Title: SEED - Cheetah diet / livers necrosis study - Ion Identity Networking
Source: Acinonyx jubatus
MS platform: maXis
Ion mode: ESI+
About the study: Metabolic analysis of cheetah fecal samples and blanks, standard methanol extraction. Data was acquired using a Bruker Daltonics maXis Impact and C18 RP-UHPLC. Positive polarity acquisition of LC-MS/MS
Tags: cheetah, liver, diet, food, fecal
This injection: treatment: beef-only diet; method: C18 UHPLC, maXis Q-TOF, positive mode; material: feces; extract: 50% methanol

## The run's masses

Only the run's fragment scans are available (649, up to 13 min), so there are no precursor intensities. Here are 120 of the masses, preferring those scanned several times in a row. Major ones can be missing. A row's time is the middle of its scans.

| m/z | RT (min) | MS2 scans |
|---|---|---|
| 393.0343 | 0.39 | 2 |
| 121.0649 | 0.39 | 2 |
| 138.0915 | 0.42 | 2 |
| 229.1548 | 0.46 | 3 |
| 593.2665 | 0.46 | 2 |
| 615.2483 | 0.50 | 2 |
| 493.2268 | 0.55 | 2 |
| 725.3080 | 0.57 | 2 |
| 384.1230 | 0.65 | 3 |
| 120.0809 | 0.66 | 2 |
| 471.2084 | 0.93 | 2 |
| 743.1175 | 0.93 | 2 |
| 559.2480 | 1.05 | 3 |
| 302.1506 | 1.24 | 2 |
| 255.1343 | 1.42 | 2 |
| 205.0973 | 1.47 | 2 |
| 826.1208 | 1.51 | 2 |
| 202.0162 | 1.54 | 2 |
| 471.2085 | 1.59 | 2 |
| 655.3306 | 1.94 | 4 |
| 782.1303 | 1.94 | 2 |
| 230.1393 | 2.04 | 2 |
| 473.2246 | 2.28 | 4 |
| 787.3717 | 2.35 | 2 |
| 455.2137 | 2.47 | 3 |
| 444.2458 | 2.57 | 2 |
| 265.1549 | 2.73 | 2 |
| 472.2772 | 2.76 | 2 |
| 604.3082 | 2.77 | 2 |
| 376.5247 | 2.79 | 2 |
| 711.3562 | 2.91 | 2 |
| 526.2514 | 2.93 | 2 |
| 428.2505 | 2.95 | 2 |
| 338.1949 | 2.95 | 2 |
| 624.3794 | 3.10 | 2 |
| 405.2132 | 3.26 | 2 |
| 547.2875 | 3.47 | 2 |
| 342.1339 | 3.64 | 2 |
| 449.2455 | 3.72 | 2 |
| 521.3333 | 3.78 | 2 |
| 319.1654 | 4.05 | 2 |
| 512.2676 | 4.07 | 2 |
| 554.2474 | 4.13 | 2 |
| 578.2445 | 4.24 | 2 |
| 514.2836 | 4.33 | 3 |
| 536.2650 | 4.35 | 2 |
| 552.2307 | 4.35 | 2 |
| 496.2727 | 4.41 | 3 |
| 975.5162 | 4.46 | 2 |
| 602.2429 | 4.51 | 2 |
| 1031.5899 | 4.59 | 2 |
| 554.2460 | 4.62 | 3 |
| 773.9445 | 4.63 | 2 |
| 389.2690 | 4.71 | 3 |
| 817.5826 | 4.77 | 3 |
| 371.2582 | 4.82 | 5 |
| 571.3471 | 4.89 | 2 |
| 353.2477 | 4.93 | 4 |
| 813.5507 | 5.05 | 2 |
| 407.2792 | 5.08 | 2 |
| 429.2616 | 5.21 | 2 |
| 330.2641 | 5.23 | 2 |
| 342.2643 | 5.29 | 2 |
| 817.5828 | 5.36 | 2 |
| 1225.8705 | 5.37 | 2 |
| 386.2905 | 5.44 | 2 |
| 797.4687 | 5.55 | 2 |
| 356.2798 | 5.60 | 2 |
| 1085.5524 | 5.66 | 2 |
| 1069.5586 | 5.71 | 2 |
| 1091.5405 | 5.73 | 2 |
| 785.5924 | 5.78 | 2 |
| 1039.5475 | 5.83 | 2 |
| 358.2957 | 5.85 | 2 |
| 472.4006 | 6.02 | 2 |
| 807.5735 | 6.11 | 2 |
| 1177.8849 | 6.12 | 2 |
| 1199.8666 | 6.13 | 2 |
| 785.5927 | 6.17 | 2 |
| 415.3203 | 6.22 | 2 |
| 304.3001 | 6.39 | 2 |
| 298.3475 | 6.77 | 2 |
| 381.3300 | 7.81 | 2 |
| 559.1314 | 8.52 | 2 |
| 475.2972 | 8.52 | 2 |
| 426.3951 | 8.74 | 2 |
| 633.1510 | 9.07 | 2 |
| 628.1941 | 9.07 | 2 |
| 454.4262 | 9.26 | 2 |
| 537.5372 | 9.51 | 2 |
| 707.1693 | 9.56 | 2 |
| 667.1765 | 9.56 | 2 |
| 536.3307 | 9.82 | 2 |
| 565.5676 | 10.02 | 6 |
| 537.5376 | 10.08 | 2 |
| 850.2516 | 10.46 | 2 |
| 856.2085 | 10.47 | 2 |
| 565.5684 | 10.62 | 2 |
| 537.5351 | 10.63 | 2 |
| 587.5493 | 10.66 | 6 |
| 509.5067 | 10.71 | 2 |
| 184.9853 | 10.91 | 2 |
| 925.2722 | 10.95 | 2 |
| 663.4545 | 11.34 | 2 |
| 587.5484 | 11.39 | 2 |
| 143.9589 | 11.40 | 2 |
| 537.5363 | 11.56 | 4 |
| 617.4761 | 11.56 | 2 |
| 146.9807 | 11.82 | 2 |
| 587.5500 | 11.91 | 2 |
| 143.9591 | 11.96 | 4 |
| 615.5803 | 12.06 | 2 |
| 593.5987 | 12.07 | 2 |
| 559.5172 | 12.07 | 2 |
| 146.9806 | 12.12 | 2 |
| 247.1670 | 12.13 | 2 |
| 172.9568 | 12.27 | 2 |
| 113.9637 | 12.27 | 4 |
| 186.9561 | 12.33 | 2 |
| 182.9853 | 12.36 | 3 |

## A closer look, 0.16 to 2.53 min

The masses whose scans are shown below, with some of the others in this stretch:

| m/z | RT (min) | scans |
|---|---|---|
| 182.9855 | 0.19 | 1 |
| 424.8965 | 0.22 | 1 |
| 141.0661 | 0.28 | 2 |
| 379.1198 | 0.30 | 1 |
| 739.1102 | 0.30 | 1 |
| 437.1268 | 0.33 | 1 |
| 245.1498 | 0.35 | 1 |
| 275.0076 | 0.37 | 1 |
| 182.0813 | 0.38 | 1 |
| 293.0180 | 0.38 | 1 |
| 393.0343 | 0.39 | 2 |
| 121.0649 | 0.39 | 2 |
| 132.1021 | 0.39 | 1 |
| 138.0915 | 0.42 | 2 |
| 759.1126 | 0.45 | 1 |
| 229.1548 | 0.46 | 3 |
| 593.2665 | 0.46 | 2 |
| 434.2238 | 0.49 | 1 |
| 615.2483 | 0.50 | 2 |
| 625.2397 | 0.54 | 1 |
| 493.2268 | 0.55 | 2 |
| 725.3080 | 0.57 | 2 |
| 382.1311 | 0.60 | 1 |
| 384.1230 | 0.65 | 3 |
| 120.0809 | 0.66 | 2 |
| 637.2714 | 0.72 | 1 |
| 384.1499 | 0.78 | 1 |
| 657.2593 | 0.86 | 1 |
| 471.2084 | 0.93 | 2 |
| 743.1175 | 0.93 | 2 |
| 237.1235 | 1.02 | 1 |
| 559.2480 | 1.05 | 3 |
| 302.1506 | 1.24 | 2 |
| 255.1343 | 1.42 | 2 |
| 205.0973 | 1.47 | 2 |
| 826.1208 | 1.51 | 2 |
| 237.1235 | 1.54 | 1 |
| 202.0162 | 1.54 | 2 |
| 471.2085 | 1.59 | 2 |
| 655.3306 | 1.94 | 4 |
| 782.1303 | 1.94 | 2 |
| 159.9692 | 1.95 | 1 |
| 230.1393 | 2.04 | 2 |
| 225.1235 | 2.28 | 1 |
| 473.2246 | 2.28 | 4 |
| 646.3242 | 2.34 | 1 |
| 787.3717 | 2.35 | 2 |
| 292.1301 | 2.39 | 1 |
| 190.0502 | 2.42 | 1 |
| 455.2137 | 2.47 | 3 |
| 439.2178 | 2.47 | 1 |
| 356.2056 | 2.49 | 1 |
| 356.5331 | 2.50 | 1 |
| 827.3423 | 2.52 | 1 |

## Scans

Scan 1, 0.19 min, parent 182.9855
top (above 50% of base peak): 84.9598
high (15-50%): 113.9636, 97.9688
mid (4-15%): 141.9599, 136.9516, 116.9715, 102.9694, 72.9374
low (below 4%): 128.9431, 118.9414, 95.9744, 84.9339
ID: Likely inorganic or metal-containing ion. Confidence 0.80.

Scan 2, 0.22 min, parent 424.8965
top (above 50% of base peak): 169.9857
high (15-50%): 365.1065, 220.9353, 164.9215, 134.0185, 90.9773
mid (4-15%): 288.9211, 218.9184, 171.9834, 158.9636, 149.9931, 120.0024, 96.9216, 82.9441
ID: Likely inorganic or metal-containing ion. Confidence 0.65.

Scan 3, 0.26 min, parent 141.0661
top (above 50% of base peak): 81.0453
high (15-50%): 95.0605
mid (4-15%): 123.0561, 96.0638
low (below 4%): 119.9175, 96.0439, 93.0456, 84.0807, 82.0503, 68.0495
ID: [M+H]+ of C6H8N2O2, probably imidazole propionate, O=C(O)CCc1c[nH]cn1. Confidence 0.71.
Chance of each structure for C6H8N2O2 [M+H]+: imidazole propionate, O=C(O)CCc1c[nH]cn1 (0.71) | none of these (0.29)
Peak assignments: 123.0561: C6H7N2O+ | 95.0605: C5H7N2+ | 81.0453: C4H5N2+ (*Cc1c[nH]cn1)

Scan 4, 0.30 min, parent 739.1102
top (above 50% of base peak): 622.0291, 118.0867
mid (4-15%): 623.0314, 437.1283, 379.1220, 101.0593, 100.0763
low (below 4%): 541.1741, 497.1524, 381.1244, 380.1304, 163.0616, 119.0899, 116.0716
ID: Candidate ion formulas, none certain: C21H33N4O21P2+ 0.22. Fragments with one fitting formula: 118.0867 C5H12NO2+, 100.0763 C5H10NO+.

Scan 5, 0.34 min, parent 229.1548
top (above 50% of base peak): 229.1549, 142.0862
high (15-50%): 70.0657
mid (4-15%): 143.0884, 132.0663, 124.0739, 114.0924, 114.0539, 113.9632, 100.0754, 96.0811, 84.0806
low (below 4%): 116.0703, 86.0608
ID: Tentatively Tmap, CC(C(=O)N1CCCC1C(=O)[O-])[N+](C)(C)C (C11H21N2O3, [M]+). Confidence 0.58.
Chance of each structure for C11H20N2O3 [M]+: Tmap, CC(C(=O)N1CCCC1C(=O)[O-])[N+](C)(C)C (0.58) | none of these (0.42)
Peak assignments: 229.1549: C11H21N2O3+ (precursor) | 142.0862: C7H12NO2+ | 132.0663: C5H10NO3+ | 114.0924: C6H12NO+ | 100.0754: C5H10NO+ | 96.0811: C6H10N+ | 84.0806: C5H10N+ | 70.0657: C4H8N+

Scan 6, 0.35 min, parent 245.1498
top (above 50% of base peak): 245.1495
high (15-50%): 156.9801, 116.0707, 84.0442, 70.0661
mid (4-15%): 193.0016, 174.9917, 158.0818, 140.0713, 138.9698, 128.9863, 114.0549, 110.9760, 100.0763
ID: Best ion formula, uncertain: C11H21N2O4+. A better scan would help confirm this. Confidence 0.75.
Peak assignments: 245.1495: C11H21N2O4+ (precursor) | 158.0818: C7H12NO3+ | 140.0713: C7H10NO2+ | 116.0707: C5H10NO2+ | 114.0549: C5H8NO2+ | 100.0763: C5H10NO+ | 84.0442: C4H6NO+ | 70.0661: C4H8N+

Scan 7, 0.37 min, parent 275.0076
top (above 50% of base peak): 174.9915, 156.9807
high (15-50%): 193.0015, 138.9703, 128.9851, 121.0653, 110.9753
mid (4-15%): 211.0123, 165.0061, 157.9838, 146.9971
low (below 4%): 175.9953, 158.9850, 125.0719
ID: Likely metal adduct ion. Confidence 0.84.

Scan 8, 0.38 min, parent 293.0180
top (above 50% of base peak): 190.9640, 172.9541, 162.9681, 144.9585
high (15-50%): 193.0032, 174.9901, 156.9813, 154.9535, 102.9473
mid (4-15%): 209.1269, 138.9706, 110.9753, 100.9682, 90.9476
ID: Likely inorganic or metal-containing ion. Confidence 0.80.

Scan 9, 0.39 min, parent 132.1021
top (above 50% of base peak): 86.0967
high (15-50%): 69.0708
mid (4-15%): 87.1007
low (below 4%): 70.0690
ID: Likely Isoleucine, CCC(C)C(N)C(=O)O or a close isomer (C6H13NO2, [M+H]+). Confidence 0.83.
Peak assignments: 86.0967: C5H12N+ | 69.0708: C5H9+

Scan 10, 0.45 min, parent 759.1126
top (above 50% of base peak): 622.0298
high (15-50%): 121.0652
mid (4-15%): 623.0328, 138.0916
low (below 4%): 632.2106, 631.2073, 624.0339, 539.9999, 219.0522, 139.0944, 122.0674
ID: Fragments with one fitting formula: 138.0916 C8H12NO+, 121.0652 C8H9O+.

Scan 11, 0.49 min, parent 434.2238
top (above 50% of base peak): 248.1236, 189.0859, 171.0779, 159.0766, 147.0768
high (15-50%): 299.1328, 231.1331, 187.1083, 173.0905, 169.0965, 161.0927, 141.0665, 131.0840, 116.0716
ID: Ion C17H32N5O8+, likely [M+H]+ of C17H31N5O8; structure open. Confidence 0.71.
Peak assignments: 248.1236: C9H18N3O5+ | 187.1083: C8H15N2O3+ | 169.0965: C8H13N2O2+ | 161.0927: C6H13N2O3+ | 159.0766: C6H11N2O3+ | 147.0768: C5H11N2O3+ | 141.0665: C6H9N2O2+ | 116.0716: C5H10NO2+

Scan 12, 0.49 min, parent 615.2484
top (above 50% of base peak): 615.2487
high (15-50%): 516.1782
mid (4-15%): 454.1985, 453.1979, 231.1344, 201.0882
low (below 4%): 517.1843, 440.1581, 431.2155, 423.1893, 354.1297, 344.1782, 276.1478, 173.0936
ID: Best ion formula, uncertain: C24H40N4NaO13+. Confidence 0.54.
Peak assignments: 615.2487: C24H40N4NaO13+ (precursor) | 354.1297: C15H20N3O7+ | 344.1782: C13H27N3NaO6+ | 231.1344: C10H19N2O4+ | 173.0936: C10H14NaO+

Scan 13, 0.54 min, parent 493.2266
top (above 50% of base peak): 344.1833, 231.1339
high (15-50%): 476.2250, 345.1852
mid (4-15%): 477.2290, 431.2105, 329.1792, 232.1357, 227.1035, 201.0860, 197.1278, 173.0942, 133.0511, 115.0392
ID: Fragments with one fitting formula: 133.0511 C6H5N4+, 115.0392 C5H7O3+.

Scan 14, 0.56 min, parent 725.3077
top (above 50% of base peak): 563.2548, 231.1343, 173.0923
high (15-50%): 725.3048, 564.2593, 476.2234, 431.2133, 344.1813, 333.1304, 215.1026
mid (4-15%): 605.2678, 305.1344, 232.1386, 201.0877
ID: Best ion formula, uncertain: C29H49N4O17+. Confidence 0.71.
Peak assignments: 725.3048: C29H49N4O17+ (precursor) | 476.2234: C20H34N3O10+ | 344.1813: C15H26N3O6+ | 333.1304: C13H21N2O8+ | 305.1344: C12H21N2O7+ | 231.1343: C10H19N2O4+ | 215.1026: C9H15N2O4+ | 201.0877: C8H13N2O4+ | 173.0923: C7H13N2O3+

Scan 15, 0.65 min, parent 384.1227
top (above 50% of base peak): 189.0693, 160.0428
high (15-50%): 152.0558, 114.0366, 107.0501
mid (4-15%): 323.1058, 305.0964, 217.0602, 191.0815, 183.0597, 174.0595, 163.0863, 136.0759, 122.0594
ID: [M+H]+ of C16H21N3O6S; a weak lead is amoxicilloic acid, CC1(C)SC(C(NC(=O)C(N)c2ccc(O)cc2)C(=O)O)NC1C(=O)O or something close to it. Confidence 0.58.
Peak assignments: 323.1058: C15H19N2O4S+ | 305.0964: C15H17N2O3S+ | 217.0602: C11H9N2O3+ | 191.0815: C10H11N2O2+ | 183.0597: C8H11N2OS+ | 174.0595: C7H12NO2S+ | 163.0863: C9H11N2O+ | 160.0428: C6H10NO2S+ | 152.0558: C4H10NO5+ | 136.0759: C8H10NO+ | 122.0594: C7H8NO+ | 114.0366: C5H8NS+ | 107.0501: C7H7O+

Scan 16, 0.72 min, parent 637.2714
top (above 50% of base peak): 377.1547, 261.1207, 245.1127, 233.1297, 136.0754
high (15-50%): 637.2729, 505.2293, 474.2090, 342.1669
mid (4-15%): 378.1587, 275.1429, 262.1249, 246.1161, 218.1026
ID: Ion C29H41N4O12+, likely [M+H]+ of C29H40N4O12; structure open. Confidence 0.75. Class: Carboxylic acids and derivatives.
Peak assignments: 637.2729: C29H41N4O12+ (precursor) | 474.2090: C20H32N3O10+ | 377.1547: C15H25N2O9+ | 342.1669: C15H24N3O6+ | 275.1429: C20H19O+ | 245.1127: C10H17N2O5+ | 233.1297: C13H17N2O2+ | 218.1026: C9H16NO5+ | 136.0754: C8H10NO+

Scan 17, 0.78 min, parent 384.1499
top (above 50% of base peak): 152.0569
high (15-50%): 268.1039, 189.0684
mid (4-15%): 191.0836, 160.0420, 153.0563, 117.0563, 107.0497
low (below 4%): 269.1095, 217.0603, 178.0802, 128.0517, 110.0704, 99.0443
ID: Best ion formula, uncertain: C15H22N5O7+. Confidence 0.66.
Chance of each structure for C15H21N5O7 [M+H]+: Nc1nc2c(ncn2C2CC(O)C(CO)O2)c(=O)n1C1CC(O)C(CO)O1 (in silico) (0.14) | none of these (0.86)
Peak assignments: 268.1039: C10H14N5O4+ | 152.0569: C5H6N5O+ | 107.0497: C7H7O+

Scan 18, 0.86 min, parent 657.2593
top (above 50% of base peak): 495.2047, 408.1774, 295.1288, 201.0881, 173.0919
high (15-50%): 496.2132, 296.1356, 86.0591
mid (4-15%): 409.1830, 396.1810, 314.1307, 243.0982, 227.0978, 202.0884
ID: Ion C28H41N4O14+, likely [M+H]+ of C28H40N4O14; structure open. Confidence 0.82.
Peak assignments: 496.2132: C19H34N3O12+ | 495.2047: C19H33N3O12+• | 408.1774: C19H26N3O7+ | 396.1810: C23H26NO5+ | 314.1307: C22H18O2+• | 296.1356: C11H22NO8+ | 295.1288: C14H19N2O5+ | 243.0982: C10H15N2O5+ | 201.0881: C8H13N2O4+ | 173.0919: C7H13N2O3+

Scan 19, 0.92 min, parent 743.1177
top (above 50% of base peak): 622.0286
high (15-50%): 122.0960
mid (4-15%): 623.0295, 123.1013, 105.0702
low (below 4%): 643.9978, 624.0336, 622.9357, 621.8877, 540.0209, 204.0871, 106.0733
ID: Fragments with one fitting formula: 122.0960 C8H12N+, 105.0702 C8H9+.

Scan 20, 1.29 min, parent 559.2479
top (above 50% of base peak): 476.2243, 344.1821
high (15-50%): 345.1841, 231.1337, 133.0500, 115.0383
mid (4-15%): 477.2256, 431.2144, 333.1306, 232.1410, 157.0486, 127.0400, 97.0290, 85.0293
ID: Fragments with one fitting formula: 97.0290 C5H5O2+.

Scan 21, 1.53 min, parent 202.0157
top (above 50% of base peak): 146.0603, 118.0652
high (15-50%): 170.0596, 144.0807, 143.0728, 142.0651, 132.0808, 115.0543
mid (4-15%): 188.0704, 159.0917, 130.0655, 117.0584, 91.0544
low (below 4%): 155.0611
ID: Not annotated.

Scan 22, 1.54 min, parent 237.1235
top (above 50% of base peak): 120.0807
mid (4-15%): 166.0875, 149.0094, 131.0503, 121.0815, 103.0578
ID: Best ion formula, uncertain: C12H17N2O3+. Another ion of the same compound would help confirm this. Confidence 0.69.
Peak assignments: 166.0875: C9H12NO2+ | 131.0503: C9H7O+ | 120.0807: C8H10N+

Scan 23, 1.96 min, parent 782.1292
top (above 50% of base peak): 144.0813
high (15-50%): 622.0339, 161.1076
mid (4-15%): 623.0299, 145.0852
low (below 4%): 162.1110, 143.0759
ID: Fragments with one fitting formula: 161.1076 C10H13N2+, 144.0813 C10H10N+.

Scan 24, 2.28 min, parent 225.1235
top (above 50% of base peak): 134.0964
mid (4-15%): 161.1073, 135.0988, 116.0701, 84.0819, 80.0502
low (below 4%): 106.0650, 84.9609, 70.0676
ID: Best ion formula, uncertain: C11H17N2O3+. Confidence 0.63.
Peak assignments: 161.1073: C10H13N2+ | 134.0964: C9H12N+ | 116.0701: C5H10NO2+ | 84.0819: C5H10N+ | 80.0502: C5H6N+

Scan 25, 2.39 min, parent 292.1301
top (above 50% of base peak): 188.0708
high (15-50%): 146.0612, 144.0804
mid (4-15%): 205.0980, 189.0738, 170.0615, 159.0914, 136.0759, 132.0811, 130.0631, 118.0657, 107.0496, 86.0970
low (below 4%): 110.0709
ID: [M+H]+ of C14H17N3O4; a weak lead is NC(CO)C(=O)NC(Cc1c[nH]c2ccccc12)C(=O)O or something close to it. Confidence 0.57. Class: Carboxylic acids and derivatives.
Peak assignments: 205.0980: C11H13N2O2+ | 188.0708: C11H10NO2+ | 159.0914: C10H11N2+ | 146.0612: C9H8NO+ | 144.0804: C10H10N+ | 136.0759: C8H10NO+ | 132.0811: C9H10N+ | 118.0657: C8H8N+ | 107.0496: C7H7O+ | 86.0970: C5H12N+

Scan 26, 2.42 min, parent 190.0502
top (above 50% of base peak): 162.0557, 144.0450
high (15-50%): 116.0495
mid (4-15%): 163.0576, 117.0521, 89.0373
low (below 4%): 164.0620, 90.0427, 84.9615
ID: [M+H]+ of C10H7NO3, probably Kynurenic acid, O=C(O)c1cc(=O)c2ccccc2[nH]1. Confidence 0.78.
Chance of each structure for C10H7NO3 [M+H]+: Kynurenic acid, O=C(O)c1cc(=O)c2ccccc2[nH]1 (0.78) | 8-hydroxy-2-quinolinecarboxylic acid, O=C(O)c1ccc2cccc(O)c2n1 (0.05) | none of these (0.17)
Peak assignments: 162.0557: C9H8NO2+ | 144.0450: C9H6NO+ | 116.0495: C8H6N+

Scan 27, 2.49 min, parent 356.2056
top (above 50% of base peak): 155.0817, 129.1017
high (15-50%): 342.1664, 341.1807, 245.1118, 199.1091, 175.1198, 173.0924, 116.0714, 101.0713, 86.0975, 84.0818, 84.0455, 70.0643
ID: Fragments with one fitting formula: 155.0817 C7H11N2O2+, 116.0714 C5H10NO2+, 101.0713 C4H9N2O+.

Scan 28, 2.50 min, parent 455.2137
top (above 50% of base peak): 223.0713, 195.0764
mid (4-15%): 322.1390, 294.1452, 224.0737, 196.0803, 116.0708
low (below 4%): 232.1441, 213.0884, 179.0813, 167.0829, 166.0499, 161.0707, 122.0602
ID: Best ion formula, uncertain: C20H31N4O8+. This spectrum alone may not be enough to confirm it. Confidence 0.61.
Peak assignments: 322.1390: C15H20N3O5+ | 294.1452: C14H20N3O4+ | 223.0713: C10H11N2O4+ | 195.0764: C9H11N2O3+ | 116.0708: C5H10NO2+

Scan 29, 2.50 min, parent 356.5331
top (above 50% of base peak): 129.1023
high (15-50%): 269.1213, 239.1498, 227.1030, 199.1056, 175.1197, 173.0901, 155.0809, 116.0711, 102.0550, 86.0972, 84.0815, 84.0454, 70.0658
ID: Fragments with one fitting formula: 129.1023 C6H13N2O+, 116.0711 C5H10NO2+, 102.0550 C4H8NO2+, 86.0972 C5H12N+, 84.0815 C5H10N+, 70.0658 C4H8N+. Possible markers: 86.0972 (leucine or isoleucine immonium), 84.0815 (lysine or pipecolate immonium), 70.0658 (proline immonium).

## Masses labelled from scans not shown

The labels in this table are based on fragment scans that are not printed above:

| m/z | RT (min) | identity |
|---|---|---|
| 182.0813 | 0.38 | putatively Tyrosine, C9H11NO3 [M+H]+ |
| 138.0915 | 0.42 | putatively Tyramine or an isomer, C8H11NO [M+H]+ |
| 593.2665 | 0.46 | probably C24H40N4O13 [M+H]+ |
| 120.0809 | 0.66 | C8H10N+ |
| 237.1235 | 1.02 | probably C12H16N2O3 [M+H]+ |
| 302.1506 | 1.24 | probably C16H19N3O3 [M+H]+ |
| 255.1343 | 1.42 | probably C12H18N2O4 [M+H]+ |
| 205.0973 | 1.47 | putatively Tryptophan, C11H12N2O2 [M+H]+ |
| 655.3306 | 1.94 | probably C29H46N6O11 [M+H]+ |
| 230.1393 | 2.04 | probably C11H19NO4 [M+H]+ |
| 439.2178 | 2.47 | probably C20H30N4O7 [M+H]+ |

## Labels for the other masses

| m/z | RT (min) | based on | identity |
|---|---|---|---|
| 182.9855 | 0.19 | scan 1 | probably an inorganic or metal-containing ion |
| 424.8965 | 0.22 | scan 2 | probably an inorganic or metal-containing ion |
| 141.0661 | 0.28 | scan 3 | likely imidazole propionate, C6H8N2O2 [M+H]+ |
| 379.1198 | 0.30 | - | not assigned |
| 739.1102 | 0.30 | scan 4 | not assigned |
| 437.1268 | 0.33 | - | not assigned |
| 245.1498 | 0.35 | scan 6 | tentatively C11H21N2O4+ |
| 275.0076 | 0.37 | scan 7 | probably a metal adduct ion |
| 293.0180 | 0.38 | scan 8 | probably an inorganic or metal-containing ion |
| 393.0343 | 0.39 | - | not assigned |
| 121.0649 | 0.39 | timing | probably [M+H-NH3]+ of the molecule that gives 138.0915 (putatively Tyramine or an isomer) |
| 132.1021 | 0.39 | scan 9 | likely Isoleucine or an isomer, C6H13NO2 [M+H]+ |
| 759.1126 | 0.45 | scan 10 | not assigned |
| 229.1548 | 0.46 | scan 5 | tentatively Tmap, C11H21N2O3 [M]+ |
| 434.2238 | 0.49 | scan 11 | probably C17H31N5O8 [M+H]+ |
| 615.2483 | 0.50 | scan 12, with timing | probably [M+Na]+ of the molecule that gives 593.2665 (C24H40N4O13) |
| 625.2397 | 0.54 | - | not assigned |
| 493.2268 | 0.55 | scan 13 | not assigned |
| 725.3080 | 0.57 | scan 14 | tentatively C29H49N4O17+ |
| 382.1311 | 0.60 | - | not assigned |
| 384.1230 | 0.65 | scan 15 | tentatively amoxicilloic acid or an isomer, C16H21N3O6S [M+H]+ |
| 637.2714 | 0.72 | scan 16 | probably C29H40N4O12 [M+H]+ |
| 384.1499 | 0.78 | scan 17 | tentatively C15H22N5O7+ |
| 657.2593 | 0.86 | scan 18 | probably C28H40N4O14 [M+H]+ |
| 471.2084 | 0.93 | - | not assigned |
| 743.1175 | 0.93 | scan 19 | not assigned |
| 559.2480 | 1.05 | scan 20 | not assigned |
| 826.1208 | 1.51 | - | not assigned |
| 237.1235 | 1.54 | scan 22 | tentatively C12H17N2O3+ |
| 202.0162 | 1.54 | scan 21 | not assigned |
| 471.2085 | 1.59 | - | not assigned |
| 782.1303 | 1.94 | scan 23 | not assigned |
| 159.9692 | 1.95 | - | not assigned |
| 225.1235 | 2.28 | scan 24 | tentatively C11H17N2O3+ |
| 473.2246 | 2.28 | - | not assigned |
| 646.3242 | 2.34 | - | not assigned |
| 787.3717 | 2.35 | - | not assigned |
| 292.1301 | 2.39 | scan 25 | tentatively NC(CO)C(=O)NC(Cc1c[nH]c2ccccc12)C(=O)O or an isomer, C14H17N3O4 [M+H]+ |
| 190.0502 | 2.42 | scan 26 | likely Kynurenic acid, C10H7NO3 [M+H]+ |
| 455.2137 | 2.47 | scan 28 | tentatively C20H31N4O8+ |
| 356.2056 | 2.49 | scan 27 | not assigned |
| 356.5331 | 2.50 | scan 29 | not assigned |
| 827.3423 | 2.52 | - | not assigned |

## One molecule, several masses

- At 0.42 min, 2 masses probably come from one molecule, putatively Tyramine or an isomer (C8H11NO): 138.0915 [M+H]+ and 121.0649 [M+H-NH3]+.
- At 0.46 min, 2 masses probably come from one molecule, C24H40N4O13: 593.2665 [M+H]+ and 615.2483 [M+Na]+.